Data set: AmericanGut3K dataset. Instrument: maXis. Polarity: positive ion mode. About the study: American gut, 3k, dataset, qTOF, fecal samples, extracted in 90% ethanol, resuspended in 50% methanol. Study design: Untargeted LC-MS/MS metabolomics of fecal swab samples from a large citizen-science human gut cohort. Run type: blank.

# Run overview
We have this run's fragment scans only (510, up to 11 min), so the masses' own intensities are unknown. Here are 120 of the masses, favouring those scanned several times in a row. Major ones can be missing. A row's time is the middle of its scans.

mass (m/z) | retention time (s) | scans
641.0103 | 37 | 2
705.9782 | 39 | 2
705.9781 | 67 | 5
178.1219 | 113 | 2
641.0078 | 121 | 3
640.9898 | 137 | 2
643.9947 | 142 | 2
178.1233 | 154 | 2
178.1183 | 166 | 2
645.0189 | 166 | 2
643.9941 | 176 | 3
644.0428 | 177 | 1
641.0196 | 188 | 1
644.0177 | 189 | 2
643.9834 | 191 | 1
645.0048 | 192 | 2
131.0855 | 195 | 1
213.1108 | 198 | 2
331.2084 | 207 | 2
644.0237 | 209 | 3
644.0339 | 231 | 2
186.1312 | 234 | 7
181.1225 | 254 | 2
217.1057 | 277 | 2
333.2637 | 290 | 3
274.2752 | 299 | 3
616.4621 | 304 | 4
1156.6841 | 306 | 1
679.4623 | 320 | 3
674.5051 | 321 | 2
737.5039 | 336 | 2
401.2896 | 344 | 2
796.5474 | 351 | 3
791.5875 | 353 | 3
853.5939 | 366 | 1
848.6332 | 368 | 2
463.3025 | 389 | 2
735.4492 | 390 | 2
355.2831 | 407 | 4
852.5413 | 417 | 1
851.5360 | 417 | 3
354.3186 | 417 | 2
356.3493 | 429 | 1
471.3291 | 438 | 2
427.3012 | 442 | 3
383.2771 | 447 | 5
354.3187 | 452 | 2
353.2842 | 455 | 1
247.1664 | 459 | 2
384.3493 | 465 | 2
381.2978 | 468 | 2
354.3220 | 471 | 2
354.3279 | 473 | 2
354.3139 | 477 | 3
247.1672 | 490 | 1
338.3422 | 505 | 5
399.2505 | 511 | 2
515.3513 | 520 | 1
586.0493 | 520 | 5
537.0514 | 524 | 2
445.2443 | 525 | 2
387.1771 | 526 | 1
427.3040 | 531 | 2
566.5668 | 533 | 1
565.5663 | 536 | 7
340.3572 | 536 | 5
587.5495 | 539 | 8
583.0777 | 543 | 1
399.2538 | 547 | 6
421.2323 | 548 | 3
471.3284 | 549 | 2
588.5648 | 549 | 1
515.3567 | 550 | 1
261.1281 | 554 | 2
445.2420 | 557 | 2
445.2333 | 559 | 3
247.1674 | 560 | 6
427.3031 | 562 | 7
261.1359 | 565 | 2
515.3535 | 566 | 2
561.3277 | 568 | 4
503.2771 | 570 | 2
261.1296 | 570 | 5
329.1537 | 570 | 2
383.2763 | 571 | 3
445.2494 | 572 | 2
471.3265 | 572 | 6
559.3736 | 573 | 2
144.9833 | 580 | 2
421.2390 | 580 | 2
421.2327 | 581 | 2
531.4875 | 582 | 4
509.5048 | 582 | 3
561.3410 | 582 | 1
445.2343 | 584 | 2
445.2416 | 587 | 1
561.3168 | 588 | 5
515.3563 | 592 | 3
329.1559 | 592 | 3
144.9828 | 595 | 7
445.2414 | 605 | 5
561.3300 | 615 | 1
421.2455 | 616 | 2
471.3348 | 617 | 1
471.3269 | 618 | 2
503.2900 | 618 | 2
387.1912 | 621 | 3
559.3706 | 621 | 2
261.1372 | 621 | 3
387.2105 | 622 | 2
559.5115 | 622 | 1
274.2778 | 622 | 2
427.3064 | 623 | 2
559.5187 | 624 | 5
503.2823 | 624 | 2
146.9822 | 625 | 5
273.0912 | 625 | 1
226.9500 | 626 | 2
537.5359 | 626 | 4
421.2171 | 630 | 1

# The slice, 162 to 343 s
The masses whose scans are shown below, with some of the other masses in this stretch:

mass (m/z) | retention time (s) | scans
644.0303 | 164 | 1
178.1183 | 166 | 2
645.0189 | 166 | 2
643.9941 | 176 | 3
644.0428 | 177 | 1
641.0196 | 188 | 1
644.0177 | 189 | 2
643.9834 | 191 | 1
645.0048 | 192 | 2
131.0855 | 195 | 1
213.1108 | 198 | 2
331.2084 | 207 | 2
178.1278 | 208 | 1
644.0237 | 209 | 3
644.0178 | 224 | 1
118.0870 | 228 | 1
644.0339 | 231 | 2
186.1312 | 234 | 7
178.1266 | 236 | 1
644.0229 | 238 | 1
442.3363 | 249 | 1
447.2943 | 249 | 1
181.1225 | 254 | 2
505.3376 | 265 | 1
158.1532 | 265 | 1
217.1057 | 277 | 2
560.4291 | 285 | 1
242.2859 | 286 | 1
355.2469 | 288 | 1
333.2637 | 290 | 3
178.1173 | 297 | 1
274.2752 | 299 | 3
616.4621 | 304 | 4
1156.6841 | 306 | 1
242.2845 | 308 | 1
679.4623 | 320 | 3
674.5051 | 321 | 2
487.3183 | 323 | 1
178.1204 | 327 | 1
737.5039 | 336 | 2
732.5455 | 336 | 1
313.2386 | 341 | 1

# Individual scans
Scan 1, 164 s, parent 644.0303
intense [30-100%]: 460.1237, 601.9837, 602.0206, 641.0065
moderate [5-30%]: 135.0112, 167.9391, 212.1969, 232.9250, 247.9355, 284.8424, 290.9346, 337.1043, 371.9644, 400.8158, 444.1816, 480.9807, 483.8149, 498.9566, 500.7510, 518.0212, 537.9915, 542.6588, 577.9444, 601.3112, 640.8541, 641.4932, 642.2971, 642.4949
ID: Mass differences fit C2H2O to 602.0206, C3H6 to 601.9837.

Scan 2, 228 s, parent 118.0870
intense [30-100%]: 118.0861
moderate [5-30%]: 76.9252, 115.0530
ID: Best ion formula, uncertain: C5H12NO2+. A better scan would help confirm this.

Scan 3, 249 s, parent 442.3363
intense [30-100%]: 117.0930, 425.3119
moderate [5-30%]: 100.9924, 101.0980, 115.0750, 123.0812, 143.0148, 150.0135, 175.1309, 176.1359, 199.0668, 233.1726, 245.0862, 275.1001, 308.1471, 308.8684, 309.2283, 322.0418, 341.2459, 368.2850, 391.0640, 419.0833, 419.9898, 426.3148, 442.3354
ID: Best ion formula, uncertain: C21H48NO8+. A better scan would help confirm this.

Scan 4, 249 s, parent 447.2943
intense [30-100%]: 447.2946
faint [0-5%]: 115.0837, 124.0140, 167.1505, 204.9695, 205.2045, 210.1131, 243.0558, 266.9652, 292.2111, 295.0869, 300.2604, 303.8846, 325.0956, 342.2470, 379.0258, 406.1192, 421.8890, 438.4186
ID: Best ion formula, uncertain: C21H44NaO8+. Another ion of the same compound would help confirm this.

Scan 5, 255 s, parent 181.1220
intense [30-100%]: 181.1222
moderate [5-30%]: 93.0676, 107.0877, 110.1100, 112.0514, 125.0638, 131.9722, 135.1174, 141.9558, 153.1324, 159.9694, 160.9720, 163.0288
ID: Likely formula C11H16O2 ([M+H]+, ion C11H17O2+).

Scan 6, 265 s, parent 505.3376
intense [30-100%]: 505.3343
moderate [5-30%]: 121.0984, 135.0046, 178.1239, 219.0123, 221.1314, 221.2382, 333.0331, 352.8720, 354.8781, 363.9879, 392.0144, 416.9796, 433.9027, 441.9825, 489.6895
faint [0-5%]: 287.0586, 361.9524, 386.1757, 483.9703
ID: Best ion formula, uncertain: C26H49O9+. A better scan would help confirm this.

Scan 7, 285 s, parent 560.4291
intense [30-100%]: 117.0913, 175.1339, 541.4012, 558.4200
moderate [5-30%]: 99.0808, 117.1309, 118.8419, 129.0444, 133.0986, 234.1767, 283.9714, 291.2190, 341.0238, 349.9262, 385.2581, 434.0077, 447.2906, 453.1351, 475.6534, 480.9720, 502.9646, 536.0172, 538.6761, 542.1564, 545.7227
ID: Low-mass fragments fit 129.0444 C8H5N2+, 117.0913 C6H13O2+, 99.0808 C6H11O+.

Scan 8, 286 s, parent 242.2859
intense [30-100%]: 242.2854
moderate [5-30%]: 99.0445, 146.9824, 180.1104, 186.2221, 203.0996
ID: Ion formula C16H36N+; adduct and structure open. A better scan would help confirm this.

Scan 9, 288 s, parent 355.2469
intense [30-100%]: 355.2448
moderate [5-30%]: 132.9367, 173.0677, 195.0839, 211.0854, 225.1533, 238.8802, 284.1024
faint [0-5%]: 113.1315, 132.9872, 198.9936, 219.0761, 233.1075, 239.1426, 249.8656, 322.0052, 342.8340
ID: Best ion formula, uncertain: C18H36NaO5+. Another ion of the same compound would help confirm this.

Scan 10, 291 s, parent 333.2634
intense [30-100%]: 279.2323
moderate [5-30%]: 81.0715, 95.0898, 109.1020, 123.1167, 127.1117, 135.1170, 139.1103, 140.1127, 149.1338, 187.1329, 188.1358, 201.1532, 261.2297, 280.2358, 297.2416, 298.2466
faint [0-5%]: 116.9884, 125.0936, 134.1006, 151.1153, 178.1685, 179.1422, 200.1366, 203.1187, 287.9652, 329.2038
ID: Likely formula C18H36O5 ([M+H]+, ion C18H37O5+). Confidence 0.83. Likely class: Fatty Acyls.
Structure candidates for C18H36O5 [M+H]+, most likely first: Isophloionolic acid, O=C(O)CCCCCCCC(O)C(O)CCCCCCCCO, p=0.06; 9,10,13-trihydroxystearic acid, CCCCCC(O)CCC(O)C(O)CCCCCCCC(=O)O, p=0.05; 9,10,12-trihydroxyoctadecanoic acid, CCCCCCC(O)CC(O)C(O)CCCCCCCC(=O)O, p=0.03; not listed, p=0.86
Fragment ions: 123.1167 C9H15+; 127.1117 C8H15O+; 135.1170 C10H15+; 179.1422 C12H19O+; 187.1329 C10H19O3+ loss of C8H18O2; 279.2323 C18H31O2+ loss of 3 H2O; 297.2416 C18H33O3+ loss of 2 H2O

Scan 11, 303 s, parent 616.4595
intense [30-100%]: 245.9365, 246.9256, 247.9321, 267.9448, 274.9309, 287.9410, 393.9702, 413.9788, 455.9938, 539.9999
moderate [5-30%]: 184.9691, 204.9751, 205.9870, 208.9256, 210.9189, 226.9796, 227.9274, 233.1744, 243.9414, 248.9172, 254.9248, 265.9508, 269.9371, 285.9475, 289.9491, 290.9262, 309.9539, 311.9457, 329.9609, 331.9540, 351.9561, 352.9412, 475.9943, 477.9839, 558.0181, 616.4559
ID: Best ion formula, uncertain: C30H66NO11+. A better scan would help confirm this. Much of the strong signal is not assigned to this ion.

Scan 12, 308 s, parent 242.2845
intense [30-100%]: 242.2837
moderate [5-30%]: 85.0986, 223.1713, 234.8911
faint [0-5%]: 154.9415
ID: Ion formula C16H36N+; adduct and structure open.

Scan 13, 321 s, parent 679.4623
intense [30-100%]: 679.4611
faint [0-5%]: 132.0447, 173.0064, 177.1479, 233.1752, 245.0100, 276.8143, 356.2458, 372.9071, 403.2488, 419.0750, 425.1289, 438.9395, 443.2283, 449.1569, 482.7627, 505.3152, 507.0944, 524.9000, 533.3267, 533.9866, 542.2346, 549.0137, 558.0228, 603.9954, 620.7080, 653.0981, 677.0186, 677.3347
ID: Best ion formula, uncertain: C33H68NaO12+. Another ion of the same compound would help confirm this.

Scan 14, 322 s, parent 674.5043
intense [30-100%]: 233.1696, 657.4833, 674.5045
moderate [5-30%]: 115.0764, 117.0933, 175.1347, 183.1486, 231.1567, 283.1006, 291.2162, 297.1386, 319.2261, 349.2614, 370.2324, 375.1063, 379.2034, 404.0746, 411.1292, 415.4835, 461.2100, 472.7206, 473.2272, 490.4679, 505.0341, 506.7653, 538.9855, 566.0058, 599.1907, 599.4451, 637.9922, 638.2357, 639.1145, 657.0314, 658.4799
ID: Ion formula C33H72NO12+; adduct and structure open. A better scan would help confirm this.

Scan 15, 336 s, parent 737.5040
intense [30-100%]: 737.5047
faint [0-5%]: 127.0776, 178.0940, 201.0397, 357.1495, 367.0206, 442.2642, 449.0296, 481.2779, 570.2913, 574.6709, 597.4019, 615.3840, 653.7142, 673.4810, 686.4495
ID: Best ion formula, uncertain: C36H74NaO13+. Another ion of the same compound would help confirm this.

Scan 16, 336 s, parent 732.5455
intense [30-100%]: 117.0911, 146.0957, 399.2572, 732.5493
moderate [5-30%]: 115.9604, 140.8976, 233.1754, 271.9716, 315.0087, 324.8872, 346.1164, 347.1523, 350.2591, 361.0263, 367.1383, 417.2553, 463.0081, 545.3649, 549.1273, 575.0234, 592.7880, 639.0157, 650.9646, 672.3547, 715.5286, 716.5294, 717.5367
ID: Best ion formula, uncertain: C36H78NO13+. A better scan would help confirm this.

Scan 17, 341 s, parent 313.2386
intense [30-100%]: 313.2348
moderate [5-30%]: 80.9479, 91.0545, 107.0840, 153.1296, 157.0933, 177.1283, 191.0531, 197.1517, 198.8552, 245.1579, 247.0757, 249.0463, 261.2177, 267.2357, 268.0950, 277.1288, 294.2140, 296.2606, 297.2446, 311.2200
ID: Best ion formula, uncertain: C18H33O4+. A better scan would help confirm this.

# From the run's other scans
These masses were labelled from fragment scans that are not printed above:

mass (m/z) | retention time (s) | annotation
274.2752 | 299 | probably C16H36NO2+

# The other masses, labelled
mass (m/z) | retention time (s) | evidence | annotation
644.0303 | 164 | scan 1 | unassigned
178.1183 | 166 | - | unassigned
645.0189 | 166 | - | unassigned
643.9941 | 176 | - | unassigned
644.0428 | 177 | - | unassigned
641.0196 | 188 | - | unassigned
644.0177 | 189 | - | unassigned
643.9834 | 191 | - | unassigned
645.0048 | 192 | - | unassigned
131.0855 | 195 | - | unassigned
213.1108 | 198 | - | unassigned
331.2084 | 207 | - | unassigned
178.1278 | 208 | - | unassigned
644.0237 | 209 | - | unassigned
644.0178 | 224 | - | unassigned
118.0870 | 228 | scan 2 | tentatively C5H12NO2+
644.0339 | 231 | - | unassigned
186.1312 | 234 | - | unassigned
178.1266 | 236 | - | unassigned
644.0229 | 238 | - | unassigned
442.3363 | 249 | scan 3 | tentatively C21H48NO8+
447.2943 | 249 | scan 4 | tentatively C21H44NaO8+
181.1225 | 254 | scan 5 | probably C11H16O2 [M+H]+
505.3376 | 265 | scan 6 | tentatively C26H49O9+
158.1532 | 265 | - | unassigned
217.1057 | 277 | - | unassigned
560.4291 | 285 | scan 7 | unassigned
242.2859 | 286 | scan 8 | probably C16H36N+
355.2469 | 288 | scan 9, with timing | probably [M+Na]+ of the molecule that gives 333.2637 (C18H36O5)
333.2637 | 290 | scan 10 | probably C18H36O5 [M+H]+
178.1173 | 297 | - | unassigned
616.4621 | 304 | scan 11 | tentatively C30H66NO11+ (the spectrum may be mixed)
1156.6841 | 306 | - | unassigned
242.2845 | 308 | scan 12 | probably C16H36N+
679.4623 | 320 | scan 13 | tentatively C33H68NaO12+
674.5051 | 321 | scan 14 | probably C33H72NO12+
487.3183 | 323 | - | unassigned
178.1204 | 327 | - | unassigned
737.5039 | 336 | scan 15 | tentatively C36H74NaO13+
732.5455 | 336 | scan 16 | tentatively C36H78NO13+
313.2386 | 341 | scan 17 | tentatively C18H33O4+

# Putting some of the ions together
- At 290 s, 2 masses probably come from one molecule, C18H36O5: 333.2637 [M+H]+ and 355.2469 [M+Na]+.